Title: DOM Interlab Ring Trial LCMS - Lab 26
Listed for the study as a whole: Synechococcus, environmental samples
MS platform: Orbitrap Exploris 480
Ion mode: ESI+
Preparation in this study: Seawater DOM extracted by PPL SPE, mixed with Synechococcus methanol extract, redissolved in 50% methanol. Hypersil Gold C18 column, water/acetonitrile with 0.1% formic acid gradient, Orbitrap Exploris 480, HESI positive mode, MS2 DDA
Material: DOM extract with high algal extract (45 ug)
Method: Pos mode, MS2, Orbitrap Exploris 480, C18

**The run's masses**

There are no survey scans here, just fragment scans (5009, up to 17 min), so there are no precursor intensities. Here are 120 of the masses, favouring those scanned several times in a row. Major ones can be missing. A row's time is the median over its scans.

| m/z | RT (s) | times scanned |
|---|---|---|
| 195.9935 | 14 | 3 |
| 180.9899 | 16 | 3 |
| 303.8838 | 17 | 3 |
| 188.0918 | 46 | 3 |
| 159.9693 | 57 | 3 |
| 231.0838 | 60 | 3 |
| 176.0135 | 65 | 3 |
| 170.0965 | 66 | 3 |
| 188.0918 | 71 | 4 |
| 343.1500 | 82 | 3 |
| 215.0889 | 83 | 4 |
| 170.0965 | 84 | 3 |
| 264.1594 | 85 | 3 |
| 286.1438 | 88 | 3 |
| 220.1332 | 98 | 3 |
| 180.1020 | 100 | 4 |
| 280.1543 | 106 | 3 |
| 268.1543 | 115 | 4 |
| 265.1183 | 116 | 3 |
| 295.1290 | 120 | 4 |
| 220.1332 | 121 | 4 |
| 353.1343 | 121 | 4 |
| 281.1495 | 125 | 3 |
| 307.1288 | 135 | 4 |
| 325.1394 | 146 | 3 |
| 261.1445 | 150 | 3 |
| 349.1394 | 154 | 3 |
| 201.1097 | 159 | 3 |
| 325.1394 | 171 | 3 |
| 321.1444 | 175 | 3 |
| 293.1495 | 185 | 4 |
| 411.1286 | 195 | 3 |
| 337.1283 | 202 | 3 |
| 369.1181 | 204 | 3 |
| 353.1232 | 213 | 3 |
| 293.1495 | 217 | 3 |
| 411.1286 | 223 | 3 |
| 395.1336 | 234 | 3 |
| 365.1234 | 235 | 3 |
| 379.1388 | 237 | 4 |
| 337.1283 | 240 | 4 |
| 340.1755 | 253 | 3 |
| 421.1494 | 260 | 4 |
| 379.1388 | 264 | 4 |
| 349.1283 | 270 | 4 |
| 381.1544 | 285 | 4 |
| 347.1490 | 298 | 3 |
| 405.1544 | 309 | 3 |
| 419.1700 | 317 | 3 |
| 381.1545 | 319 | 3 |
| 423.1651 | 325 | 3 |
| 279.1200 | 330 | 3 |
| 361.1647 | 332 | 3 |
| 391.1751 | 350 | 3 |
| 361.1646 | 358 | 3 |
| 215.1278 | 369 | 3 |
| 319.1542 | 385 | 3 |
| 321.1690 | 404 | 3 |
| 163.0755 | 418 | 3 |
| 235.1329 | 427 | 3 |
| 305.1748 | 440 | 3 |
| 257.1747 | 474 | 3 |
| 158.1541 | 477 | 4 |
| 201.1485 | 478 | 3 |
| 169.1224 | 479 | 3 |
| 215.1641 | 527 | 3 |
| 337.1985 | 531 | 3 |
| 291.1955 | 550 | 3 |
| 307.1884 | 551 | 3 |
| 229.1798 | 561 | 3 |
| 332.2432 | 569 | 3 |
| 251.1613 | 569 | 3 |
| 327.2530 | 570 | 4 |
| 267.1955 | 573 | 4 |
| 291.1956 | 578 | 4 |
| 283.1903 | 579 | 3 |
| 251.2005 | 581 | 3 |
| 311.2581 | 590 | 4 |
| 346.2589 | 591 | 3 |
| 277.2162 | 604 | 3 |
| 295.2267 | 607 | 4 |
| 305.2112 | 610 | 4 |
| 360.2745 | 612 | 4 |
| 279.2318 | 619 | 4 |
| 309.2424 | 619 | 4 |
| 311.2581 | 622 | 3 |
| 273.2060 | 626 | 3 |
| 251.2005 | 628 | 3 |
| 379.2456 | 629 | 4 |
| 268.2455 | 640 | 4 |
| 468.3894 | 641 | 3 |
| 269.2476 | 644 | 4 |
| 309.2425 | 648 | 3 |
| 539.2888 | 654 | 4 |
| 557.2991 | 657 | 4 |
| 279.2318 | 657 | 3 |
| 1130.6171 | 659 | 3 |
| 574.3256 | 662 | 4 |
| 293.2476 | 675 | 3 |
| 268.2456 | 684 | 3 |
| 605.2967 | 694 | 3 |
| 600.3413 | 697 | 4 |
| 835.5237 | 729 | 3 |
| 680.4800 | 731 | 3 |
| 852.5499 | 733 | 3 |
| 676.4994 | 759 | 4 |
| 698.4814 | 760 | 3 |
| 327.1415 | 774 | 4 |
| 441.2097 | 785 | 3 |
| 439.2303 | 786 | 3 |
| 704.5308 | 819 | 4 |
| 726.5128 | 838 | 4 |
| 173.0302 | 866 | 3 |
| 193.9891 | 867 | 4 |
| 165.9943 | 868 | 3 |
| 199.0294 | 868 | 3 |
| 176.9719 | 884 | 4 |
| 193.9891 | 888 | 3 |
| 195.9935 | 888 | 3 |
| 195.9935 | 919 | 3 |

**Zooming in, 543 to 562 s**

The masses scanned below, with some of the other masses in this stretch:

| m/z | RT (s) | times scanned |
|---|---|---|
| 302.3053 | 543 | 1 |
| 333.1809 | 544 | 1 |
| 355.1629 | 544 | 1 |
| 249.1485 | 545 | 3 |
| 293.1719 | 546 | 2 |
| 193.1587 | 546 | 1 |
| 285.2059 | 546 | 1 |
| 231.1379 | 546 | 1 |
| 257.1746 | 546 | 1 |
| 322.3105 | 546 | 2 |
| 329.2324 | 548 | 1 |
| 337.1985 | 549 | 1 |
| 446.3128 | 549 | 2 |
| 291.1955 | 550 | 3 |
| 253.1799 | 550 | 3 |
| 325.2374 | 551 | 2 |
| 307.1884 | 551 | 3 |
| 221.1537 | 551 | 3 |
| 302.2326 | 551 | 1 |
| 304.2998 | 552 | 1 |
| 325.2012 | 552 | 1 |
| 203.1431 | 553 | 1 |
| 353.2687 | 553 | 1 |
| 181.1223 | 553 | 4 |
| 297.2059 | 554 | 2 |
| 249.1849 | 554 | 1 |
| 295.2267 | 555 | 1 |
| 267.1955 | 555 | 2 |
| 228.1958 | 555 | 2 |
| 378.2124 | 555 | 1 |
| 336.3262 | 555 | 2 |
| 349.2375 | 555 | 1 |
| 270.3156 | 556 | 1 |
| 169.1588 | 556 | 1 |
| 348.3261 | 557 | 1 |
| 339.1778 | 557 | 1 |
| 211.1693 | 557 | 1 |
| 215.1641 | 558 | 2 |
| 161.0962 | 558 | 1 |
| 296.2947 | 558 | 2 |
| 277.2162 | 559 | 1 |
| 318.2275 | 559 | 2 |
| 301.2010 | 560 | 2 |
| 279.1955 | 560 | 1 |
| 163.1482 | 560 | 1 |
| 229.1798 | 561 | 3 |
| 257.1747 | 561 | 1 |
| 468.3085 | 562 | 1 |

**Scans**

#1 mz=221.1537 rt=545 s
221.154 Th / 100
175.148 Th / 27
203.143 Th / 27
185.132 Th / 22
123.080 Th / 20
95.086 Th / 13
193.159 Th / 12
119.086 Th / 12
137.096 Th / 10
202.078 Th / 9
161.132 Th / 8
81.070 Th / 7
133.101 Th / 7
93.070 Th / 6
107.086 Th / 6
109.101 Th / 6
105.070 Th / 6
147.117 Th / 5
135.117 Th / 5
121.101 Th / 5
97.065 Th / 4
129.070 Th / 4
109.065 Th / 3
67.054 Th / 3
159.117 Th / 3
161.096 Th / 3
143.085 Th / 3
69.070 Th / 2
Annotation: Ion formula C14H21O2+; adduct and structure open.
Annotated peaks: 221.154 = C14H21O2+ precursor; 203.143 = C14H19O+ (H2O lost); 193.159 = C13H21O+ (CO lost); 185.132 = C14H17+ (2 H2O lost); 175.148 = C13H19+ (CH2O2 lost); 161.132 = C12H17+ (C2H4O2 lost); 161.096 = C11H13O+ (C3H8O lost); 159.117 = C12H15+ (C2H6O2 lost); 147.117 = C11H15+ (C3H6O2 lost); 143.085 = C11H11+; 137.096 = C9H13O+ (C5H8O lost); 135.117 = C10H15+ (C4H6O2 lost); 133.101 = C10H13+ (C4H8O2 lost); 119.086 = C9H11+; 109.101 = C8H13+; 109.065 = C7H9O+; 107.086 = C8H11+; 105.070 = C8H9+; 97.065 = C6H9O+; 95.086 = C7H11+; 93.070 = C7H9+; 81.070 = C6H9+; 69.070 = C5H9+; 67.054 = C5H7+

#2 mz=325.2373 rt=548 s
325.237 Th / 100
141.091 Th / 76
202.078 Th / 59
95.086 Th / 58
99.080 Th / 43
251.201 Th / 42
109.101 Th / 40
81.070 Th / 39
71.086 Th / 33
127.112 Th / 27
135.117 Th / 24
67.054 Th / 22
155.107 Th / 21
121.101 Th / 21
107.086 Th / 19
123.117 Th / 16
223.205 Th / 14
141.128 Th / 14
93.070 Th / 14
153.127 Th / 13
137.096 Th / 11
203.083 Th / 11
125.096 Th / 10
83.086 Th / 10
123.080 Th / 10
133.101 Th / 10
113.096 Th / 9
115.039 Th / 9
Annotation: Tentative composition C19H33O4+.
Annotated peaks: 325.237 = C19H33O4+ precursor; 251.201 = C16H27O2+ (C3H6O2 lost); 223.205 = C15H27O+; 155.107 = C9H15O2+; 153.127 = C10H17O+; 141.128 = C9H17O+; 141.091 = C8H13O2+; 137.096 = C9H13O+; 135.117 = C10H15+; 133.101 = C10H13+; 127.112 = C8H15O+; 125.096 = C8H13O+; 123.117 = C9H15+; 115.039 = C5H7O3+; 113.096 = C7H13O+; 109.101 = C8H13+; 107.086 = C8H11+; 99.080 = C6H11O+; 95.086 = C7H11+; 93.070 = C7H9+; 83.086 = C6H11+; 81.070 = C6H9+; 71.086 = C5H11+; 67.054 = C5H7+

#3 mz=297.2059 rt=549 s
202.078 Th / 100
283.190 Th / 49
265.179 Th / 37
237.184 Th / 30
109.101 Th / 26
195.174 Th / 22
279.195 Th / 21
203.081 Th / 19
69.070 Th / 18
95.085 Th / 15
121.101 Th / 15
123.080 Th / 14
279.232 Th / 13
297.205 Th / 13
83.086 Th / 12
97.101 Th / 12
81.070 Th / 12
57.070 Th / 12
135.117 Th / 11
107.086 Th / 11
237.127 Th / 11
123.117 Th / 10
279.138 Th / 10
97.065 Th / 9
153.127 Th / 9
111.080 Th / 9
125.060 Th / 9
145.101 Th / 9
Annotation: Ion formula C17H29O4+; adduct and structure open.
Annotated peaks: 297.205 = C17H29O4+ precursor; 283.190 = C16H27O4+ (CH2 lost); 279.195 = C17H27O3+ (H2O lost); 265.179 = C16H25O3+ (CH4O lost); 237.184 = C15H25O2+ (C2H4O2 lost); 195.174 = C13H23O+; 153.127 = C10H17O+; 145.101 = C11H13+; 135.117 = C10H15+; 125.060 = C7H9O2+; 123.117 = C9H15+; 111.080 = C7H11O+; 109.101 = C8H13+; 107.086 = C8H11+; 97.101 = C7H13+; 97.065 = C6H9O+; 95.085 = C7H11+; 83.086 = C6H11+; 81.070 = C6H9+; 69.070 = C5H9+; 57.070 = C4H9+

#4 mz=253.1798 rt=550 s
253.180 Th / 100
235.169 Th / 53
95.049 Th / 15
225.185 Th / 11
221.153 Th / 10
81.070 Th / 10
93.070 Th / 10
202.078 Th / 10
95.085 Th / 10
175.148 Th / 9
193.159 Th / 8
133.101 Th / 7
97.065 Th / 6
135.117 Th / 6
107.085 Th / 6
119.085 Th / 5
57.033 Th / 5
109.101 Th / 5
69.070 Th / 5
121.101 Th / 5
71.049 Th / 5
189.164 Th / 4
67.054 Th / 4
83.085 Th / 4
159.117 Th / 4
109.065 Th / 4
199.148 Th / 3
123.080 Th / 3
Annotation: Ion formula C15H25O3+; adduct and structure open.
Annotated peaks: 253.180 = C15H25O3+ precursor; 235.169 = C15H23O2+ (H2O lost); 225.185 = C14H25O2+ (CO lost); 221.153 = C14H21O2+ (CH4O lost); 199.148 = C15H19+ (3 H2O lost); 193.159 = C13H21O+ (C2H4O2 lost); 189.164 = C14H21+ (CH2O2 + H2O lost); 175.148 = C13H19+ (C2H6O3 lost); 159.117 = C12H15+; 135.117 = C10H15+; 133.101 = C10H13+; 119.085 = C9H11+; 109.101 = C8H13+; 109.065 = C7H9O+; 107.085 = C8H11+; 97.065 = C6H9O+; 95.085 = C7H11+; 95.049 = C6H7O+; 93.070 = C7H9+; 83.085 = C6H11+; 81.070 = C6H9+; 71.049 = C4H7O+; 69.070 = C5H9+; 67.054 = C5H7+; 57.033 = C3H5O+

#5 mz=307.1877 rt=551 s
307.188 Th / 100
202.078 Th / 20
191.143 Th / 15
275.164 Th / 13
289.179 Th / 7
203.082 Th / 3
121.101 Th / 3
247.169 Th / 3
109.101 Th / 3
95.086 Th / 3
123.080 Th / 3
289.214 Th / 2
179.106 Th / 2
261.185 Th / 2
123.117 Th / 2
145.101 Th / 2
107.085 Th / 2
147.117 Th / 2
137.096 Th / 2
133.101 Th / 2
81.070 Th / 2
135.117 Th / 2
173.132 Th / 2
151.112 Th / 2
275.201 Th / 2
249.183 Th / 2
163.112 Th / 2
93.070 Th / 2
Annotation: Tentative composition C16H28NaO4+. A better scan would help confirm this.

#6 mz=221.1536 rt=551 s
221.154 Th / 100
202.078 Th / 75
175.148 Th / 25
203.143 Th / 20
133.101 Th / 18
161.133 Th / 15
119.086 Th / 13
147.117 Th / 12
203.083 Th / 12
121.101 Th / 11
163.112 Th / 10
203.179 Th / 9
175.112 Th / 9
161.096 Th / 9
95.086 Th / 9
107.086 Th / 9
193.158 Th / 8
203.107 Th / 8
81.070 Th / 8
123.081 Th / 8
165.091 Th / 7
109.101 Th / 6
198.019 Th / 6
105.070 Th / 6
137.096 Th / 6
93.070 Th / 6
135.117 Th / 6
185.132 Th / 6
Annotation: Ion formula C14H21O2+; adduct and structure open.
Annotated peaks: 221.154 = C14H21O2+ precursor; 203.143 = C14H19O+ (H2O lost); 193.158 = C13H21O+ (CO lost); 185.132 = C14H17+ (2 H2O lost); 175.148 = C13H19+ (CH2O2 lost); 175.112 = C12H15O+ (C2H6O lost); 165.091 = C10H13O2+ (C4H8 lost); 163.112 = C11H15O+ (C3H6O lost); 161.133 = C12H17+ (C2H4O2 lost); 161.096 = C11H13O+ (C3H8O lost); 147.117 = C11H15+ (C3H6O2 lost); 137.096 = C9H13O+ (C5H8O lost); 135.117 = C10H15+ (C4H6O2 lost); 133.101 = C10H13+ (C4H8O2 lost); 119.086 = C9H11+; 109.101 = C8H13+; 107.086 = C8H11+; 105.070 = C8H9+; 95.086 = C7H11+; 93.070 = C7H9+; 81.070 = C6H9+

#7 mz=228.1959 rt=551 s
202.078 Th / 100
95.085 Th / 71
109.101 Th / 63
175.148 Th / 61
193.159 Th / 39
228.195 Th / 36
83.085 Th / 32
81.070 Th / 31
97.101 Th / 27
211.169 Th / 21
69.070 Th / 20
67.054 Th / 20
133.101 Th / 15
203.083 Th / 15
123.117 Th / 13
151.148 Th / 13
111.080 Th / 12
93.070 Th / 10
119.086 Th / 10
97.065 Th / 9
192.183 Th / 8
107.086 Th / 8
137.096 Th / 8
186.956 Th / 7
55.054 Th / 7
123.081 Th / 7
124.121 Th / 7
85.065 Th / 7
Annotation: Ion formula C13H26NO2+; adduct and structure open.
Annotated peaks: 228.195 = C13H26NO2+ precursor; 211.169 = C13H23O2+ (NH3 lost); 193.159 = C13H21O+ (H2O + NH3 lost); 175.148 = C13H19+ (2 H2O + NH3 lost); 151.148 = C11H19+ (C2H7NO2 lost); 133.101 = C10H13+; 123.117 = C9H15+; 119.086 = C9H11+; 111.080 = C7H11O+; 109.101 = C8H13+; 107.086 = C8H11+; 97.101 = C7H13+; 97.065 = C6H9O+; 95.085 = C7H11+; 93.070 = C7H9+; 85.065 = C5H9O+; 83.085 = C6H11+; 81.070 = C6H9+; 69.070 = C5H9+; 67.054 = C5H7+; 55.054 = C4H7+

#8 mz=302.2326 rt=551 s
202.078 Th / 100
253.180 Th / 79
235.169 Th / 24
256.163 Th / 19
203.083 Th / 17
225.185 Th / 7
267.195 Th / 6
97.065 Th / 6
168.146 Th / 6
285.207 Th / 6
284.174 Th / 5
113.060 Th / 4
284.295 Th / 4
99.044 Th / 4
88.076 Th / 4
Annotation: C16H32NO4+; most likely C16H28O4 as [M+NH4]+. No structure assigned.

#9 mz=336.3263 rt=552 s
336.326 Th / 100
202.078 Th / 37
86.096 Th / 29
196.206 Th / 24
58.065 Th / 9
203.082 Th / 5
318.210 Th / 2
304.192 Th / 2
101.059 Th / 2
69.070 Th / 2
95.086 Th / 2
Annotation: Ion formula C22H42NO+; adduct and structure open. A better scan would help confirm this.
Annotated peaks: 336.326 = C22H42NO+ precursor; 196.206 = C13H26N+; 95.086 = C7H11+; 86.096 = C5H12N+; 69.070 = C5H9+; 58.065 = C3H8N+

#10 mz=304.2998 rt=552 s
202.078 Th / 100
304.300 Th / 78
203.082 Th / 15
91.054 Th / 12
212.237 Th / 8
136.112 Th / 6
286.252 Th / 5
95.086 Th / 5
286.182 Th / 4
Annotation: Tentative composition C21H38N+.

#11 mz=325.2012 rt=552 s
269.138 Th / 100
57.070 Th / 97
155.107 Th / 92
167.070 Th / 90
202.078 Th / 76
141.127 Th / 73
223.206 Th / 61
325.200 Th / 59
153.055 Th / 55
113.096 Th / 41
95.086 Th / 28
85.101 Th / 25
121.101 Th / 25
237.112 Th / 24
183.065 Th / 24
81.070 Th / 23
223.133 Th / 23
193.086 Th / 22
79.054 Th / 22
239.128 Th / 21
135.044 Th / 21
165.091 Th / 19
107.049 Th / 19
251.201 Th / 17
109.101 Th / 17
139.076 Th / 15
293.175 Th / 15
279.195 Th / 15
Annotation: Ion formula C18H29O5+; adduct and structure open.
Annotated peaks: 325.200 = C18H29O5+ precursor; 293.175 = C17H25O4+ (CH4O lost); 279.195 = C17H27O3+ (CH2O2 lost); 269.138 = C14H21O5+ (C4H8 lost); 251.201 = C16H27O2+ (C2H2O3 lost); 239.128 = C13H19O4+ (C5H10O lost); 237.112 = C13H17O4+ (C5H12O lost); 223.206 = C15H27O+; 223.133 = C13H19O3+; 193.086 = C11H13O3+; 183.065 = C9H11O4+; 167.070 = C9H11O3+; 165.091 = C10H13O2+; 155.107 = C9H15O2+; 153.055 = C8H9O3+; 141.127 = C9H17O+; 139.076 = C8H11O2+; 135.044 = C8H7O2+; 113.096 = C7H13O+; 109.101 = C8H13+; 107.049 = C7H7O+; 95.086 = C7H11+; 85.101 = C6H13+; 81.070 = C6H9+; 79.054 = C6H7+; 57.070 = C4H9+

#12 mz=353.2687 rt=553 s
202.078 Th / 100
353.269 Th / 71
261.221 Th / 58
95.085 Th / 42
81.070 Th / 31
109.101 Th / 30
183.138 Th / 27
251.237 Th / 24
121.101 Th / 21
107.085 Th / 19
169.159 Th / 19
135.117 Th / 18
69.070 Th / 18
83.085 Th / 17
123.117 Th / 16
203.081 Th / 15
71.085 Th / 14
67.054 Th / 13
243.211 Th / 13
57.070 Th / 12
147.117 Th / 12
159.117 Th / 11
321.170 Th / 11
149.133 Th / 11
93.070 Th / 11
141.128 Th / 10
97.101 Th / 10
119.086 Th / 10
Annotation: Ion formula C21H37O4+; adduct and structure open.
Annotated peaks: 353.269 = C21H37O4+ precursor; 261.221 = C18H29O+ (C3H8O3 lost); 251.237 = C17H31O+; 243.211 = C18H27+; 183.138 = C11H19O2+; 169.159 = C11H21O+; 159.117 = C12H15+; 149.133 = C11H17+; 147.117 = C11H15+; 141.128 = C9H17O+; 135.117 = C10H15+; 123.117 = C9H15+; 119.086 = C9H11+; 109.101 = C8H13+; 107.085 = C8H11+; 97.101 = C7H13+; 95.085 = C7H11+; 93.070 = C7H9+; 83.085 = C6H11+; 81.070 = C6H9+; 71.085 = C5H11+; 69.070 = C5H9+; 67.054 = C5H7+; 57.070 = C4H9+

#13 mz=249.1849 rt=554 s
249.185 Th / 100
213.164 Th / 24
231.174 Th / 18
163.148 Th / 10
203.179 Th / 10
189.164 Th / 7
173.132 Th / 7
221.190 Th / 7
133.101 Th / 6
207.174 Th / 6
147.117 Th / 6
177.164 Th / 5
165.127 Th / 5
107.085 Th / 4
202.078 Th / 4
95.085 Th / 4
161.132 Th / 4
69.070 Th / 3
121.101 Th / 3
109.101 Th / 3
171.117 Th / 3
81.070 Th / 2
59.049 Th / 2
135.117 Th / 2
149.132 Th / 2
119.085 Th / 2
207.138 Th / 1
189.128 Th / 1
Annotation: Ion formula C16H25O2+; adduct and structure open.
Annotated peaks: 249.185 = C16H25O2+ precursor; 231.174 = C16H23O+ (H2O lost); 221.190 = C15H25O+ (CO lost); 213.164 = C16H21+ (2 H2O lost); 207.174 = C14H23O+ (C2H2O lost); 207.138 = C13H19O2+ (C3H6 lost); 203.179 = C15H23+ (CH2O2 lost); 189.164 = C14H21+ (C2H4O2 lost); 189.128 = C13H17O+ (C3H8O lost); 177.164 = C13H21+ (C3H4O2 lost); 173.132 = C13H17+ (C3H8O2 lost); 171.117 = C13H15+; 165.127 = C11H17O+ (C5H8O lost); 163.148 = C12H19+ (C4H6O2 lost); 161.132 = C12H17+ (C4H8O2 lost); 149.132 = C11H17+; 147.117 = C11H15+; 135.117 = C10H15+; 133.101 = C10H13+; 119.085 = C9H11+; 109.101 = C8H13+; 107.085 = C8H11+; 95.085 = C7H11+; 81.070 = C6H9+; 69.070 = C5H9+; 59.049 = C3H7O+

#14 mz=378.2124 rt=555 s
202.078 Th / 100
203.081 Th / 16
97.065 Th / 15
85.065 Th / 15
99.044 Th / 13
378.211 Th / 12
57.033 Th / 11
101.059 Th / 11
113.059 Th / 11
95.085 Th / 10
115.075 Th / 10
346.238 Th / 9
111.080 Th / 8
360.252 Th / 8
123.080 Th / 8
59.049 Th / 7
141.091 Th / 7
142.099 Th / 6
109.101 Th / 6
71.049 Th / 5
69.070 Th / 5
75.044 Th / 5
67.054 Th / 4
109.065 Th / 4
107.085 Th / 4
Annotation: Tentative composition C17H32NO8+.
Candidates for C17H28O8 [M+NH4]+, with the chance of each: C(OCC(COCC1CO1)(COCC1CO1)COCC1CO1)C1CO1, p=19%; something else, p=81%
Annotated peaks: 378.211 = C17H32NO8+ precursor; 141.091 = C8H13O2+; 115.075 = C6H11O2+; 113.059 = C6H9O2+; 111.080 = C7H11O+; 109.101 = C8H13+; 109.065 = C7H9O+; 107.085 = C8H11+; 101.059 = C5H9O2+; 99.044 = C5H7O2+; 97.065 = C6H9O+; 95.085 = C7H11+; 85.065 = C5H9O+; 75.044 = C3H7O2+; 71.049 = C4H7O+; 69.070 = C5H9+; 67.054 = C5H7+; 59.049 = C3H7O+; 57.033 = C3H5O+

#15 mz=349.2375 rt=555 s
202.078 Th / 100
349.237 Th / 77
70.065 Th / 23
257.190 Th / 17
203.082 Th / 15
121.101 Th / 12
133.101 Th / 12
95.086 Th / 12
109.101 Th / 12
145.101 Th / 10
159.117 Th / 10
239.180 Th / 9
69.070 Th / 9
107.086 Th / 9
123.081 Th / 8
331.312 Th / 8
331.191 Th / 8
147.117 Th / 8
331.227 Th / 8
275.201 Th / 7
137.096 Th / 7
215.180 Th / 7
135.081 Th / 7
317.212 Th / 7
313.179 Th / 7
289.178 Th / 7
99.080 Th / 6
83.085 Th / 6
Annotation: Fragments with one fitting formula: 159.117 C12H15+, 147.117 C11H15+, 145.101 C11H13+, 137.096 C9H13O+, 135.081 C9H11O+, 133.101 C10H13+, 109.101 C8H13+, 107.086 C8H11+, 99.080 C6H11O+, 95.086 C7H11+, 83.085 C6H11+, 70.065 C4H8N+, 69.070 C5H9+. Commonly read as 70.065 (proline immonium), though other structures fit. No confident formula. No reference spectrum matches.

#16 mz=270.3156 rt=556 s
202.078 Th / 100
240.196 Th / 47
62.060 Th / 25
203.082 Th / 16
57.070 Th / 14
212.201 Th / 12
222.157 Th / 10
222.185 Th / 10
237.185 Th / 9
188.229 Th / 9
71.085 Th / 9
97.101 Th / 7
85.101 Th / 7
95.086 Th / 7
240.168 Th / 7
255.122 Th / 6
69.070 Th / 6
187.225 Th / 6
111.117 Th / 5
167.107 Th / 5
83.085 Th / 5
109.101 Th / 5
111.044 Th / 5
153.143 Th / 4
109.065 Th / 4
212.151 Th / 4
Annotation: Tentative composition C18H40N+. Some main peaks are unassigned, so the spectrum may be mixed.

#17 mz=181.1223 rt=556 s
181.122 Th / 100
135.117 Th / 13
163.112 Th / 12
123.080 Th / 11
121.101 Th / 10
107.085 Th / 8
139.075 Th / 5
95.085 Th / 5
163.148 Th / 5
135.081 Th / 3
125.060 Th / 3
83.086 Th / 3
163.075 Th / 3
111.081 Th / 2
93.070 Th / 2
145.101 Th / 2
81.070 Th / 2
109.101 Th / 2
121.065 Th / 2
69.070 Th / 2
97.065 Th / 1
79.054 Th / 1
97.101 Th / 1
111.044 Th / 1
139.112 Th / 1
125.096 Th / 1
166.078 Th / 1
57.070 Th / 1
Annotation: C11H16O2, [M+H]+: Dihydroactinidiolide or an isomer (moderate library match). CC1(C)CCCC2(C)OC(=O)C=C12.
Annotated peaks: 181.122 = C11H17O2+ precursor; 163.112 = C11H15O+ (H2O lost); 145.101 = C11H13+ (2 H2O lost); 139.075 = C8H11O2+ (C3H6 lost); 135.117 = C10H15+ (CH2O2 lost); 125.060 = C7H9O2+ (C4H8 lost); 121.065 = C8H9O+ (C3H8O lost); 111.044 = C6H7O2+ (C5H10 lost); 109.101 = C8H13+ (C3H4O2 lost); 107.085 = C8H11+ (C3H6O2 lost); 97.065 = C6H9O+ (C5H8O lost); 95.085 = C7H11+ (C4H6O2 lost); 93.070 = C7H9+ (C4H8O2 lost); 83.086 = C6H11+ (C5H6O2 lost); 81.070 = C6H9+; 79.054 = C6H7+; 69.070 = C5H9+; 57.070 = C4H9+

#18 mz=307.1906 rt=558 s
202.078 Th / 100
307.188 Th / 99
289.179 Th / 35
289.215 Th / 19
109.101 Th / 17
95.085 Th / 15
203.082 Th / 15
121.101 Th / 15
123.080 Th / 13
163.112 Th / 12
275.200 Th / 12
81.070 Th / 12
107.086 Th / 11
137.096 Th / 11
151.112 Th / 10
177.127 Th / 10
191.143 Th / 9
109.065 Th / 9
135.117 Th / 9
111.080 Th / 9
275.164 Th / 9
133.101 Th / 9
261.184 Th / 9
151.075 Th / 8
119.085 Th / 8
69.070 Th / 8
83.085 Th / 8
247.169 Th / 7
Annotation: Elutes with scan 8, and together they fit one molecule, C16H28O4, as [M+NH4]+ there and [M+Na]+ here. From this scan alone: Precursor loses H2O to 289.179. Fragments with one fitting formula: 163.112 C11H15O+, 151.112 C10H15O+, 151.075 C9H11O2+, 137.096 C9H13O+, 135.117 C10H15+, 133.101 C10H13+, 119.085 C9H11+, 111.080 C7H11O+, 109.101 C8H13+, 109.065 C7H9O+, 107.086 C8H11+, 95.085 C7H11+, 83.085 C6H11+, 81.070 C6H9+, 69.070 C5H9+. No confident formula. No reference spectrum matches.

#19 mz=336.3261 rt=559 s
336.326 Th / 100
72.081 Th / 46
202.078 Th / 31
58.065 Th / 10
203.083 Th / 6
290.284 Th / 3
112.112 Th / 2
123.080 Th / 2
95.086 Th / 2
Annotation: Ion formula C22H42NO+; adduct and structure open.
Annotated peaks: 336.326 = C22H42NO+ precursor; 290.284 = C20H36N+ (C2H6O lost); 112.112 = C7H14N+; 95.086 = C7H11+; 72.081 = C4H10N+; 58.065 = C3H8N+

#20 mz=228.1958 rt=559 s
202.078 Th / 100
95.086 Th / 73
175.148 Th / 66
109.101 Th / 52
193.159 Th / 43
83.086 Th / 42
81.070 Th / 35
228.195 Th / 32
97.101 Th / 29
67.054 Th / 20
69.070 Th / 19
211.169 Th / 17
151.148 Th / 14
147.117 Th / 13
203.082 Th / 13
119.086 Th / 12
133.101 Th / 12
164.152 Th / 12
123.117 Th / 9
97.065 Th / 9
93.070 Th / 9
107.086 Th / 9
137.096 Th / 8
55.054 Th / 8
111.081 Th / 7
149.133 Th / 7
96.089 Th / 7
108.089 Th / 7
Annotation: Ion formula C13H26NO2+; adduct and structure open.
Annotated peaks: 228.195 = C13H26NO2+ precursor; 211.169 = C13H23O2+ (NH3 lost); 193.159 = C13H21O+ (H2O + NH3 lost); 175.148 = C13H19+ (2 H2O + NH3 lost); 151.148 = C11H19+ (C2H7NO2 lost); 149.133 = C11H17+; 147.117 = C11H15+; 133.101 = C10H13+; 123.117 = C9H15+; 119.086 = C9H11+; 111.081 = C7H11O+; 109.101 = C8H13+; 107.086 = C8H11+; 97.101 = C7H13+; 97.065 = C6H9O+; 95.086 = C7H11+; 93.070 = C7H9+; 83.086 = C6H11+; 81.070 = C6H9+; 69.070 = C5H9+; 67.054 = C5H7+; 55.054 = C4H7+

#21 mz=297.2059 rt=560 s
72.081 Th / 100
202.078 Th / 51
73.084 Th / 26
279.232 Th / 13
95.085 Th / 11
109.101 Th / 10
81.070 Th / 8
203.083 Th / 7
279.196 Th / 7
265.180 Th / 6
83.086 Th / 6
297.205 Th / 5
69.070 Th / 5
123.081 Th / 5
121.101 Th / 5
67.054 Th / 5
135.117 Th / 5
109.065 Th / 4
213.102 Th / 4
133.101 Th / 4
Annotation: Ion formula C17H29O4+; adduct and structure open. Another ion of the same compound would help confirm this. Some main peaks are unassigned, so the spectrum may be mixed.

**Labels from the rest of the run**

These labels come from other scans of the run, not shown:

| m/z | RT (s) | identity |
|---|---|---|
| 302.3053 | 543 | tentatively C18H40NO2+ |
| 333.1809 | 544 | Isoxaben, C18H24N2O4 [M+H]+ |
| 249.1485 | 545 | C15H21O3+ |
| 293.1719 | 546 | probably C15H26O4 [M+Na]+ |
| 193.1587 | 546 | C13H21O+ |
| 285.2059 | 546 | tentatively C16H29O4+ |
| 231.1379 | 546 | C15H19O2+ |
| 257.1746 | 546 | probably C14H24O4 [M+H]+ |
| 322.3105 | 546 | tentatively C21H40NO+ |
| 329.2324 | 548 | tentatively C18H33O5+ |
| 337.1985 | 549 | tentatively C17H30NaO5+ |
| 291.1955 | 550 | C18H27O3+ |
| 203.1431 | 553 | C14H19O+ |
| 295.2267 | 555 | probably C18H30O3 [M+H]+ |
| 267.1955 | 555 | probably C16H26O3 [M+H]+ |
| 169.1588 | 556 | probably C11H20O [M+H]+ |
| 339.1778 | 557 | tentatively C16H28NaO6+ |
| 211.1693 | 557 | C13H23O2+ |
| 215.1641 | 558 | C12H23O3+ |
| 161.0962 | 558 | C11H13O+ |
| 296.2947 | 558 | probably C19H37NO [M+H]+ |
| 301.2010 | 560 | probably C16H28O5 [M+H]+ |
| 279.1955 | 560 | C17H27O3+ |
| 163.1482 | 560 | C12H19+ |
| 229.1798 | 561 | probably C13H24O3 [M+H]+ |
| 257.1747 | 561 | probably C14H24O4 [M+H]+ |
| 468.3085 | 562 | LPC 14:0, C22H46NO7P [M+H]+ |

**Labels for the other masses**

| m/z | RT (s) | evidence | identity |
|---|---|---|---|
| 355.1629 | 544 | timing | probably [M+Na]+ of the molecule that gives 333.1809 (Isoxaben) |
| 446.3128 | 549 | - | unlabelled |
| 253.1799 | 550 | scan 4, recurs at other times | C15H25O3+ (perhaps background, or a peak's tail) |
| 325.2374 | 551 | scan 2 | tentatively C19H33O4+ |
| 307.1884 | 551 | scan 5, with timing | probably [M+Na]+ of the molecule that gives 302.2326 (C16H28O4) |
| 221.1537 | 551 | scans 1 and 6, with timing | probably [M+H-2H2O]+ of the molecule that gives 257.1746 (C14H24O4) |
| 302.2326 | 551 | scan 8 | probably C16H28O4 [M+NH4]+ |
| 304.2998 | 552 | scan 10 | tentatively C21H38N+ |
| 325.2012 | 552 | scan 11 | C18H29O5+ |
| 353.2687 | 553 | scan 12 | C21H37O4+ |
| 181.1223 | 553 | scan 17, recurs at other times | tentatively Dihydroactinidiolide or an isomer, C11H16O2 [M+H]+ (perhaps background, or a peak's tail) |
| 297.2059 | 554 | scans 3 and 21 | C17H29O4+ |
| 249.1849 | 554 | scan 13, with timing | probably [M+H-H2O]+ of the molecule that gives 267.1955 (C16H26O3) |
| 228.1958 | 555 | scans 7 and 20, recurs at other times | C13H26NO2+ (perhaps background, or a peak's tail) |
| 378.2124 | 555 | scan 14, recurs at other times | tentatively C17H32NO8+ (perhaps background, or a peak's tail) |
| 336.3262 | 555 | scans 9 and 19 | probably C22H42NO+ |
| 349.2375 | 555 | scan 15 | unlabelled |
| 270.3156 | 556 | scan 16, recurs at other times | tentatively C18H40N+ (the spectrum may be mixed) (perhaps background, or a peak's tail) |
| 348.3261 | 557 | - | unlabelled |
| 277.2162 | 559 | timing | probably [M+H-H2O]+ of the molecule that gives 295.2267 (C18H30O3) |
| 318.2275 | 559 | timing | probably [M+NH4]+ of the molecule that gives 301.2010 (C16H28O5) |

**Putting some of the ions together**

- At 544 s, 2 masses probably come from one molecule, Isoxaben (C18H24N2O4): 333.1809 [M+H]+ and 355.1629 [M+Na]+.
- At 546 s, 2 masses probably come from one molecule, C14H24O4: 257.1746 [M+H]+ and 221.1537 [M+H-2H2O]+.
- At 551 s, 2 masses probably come from one molecule, C16H28O4: 302.2326 [M+NH4]+ and 307.1884 [M+Na]+.
- At 555 s, 2 masses probably come from one molecule, C18H30O3: 295.2267 [M+H]+ and 277.2162 [M+H-H2O]+.
- At 555 s, 2 masses probably come from one molecule, C16H26O3: 267.1955 [M+H]+ and 249.1849 [M+H-H2O]+.
- At 560 s, 2 masses probably come from one molecule, C16H28O5: 301.2010 [M+H]+ and 318.2275 [M+NH4]+.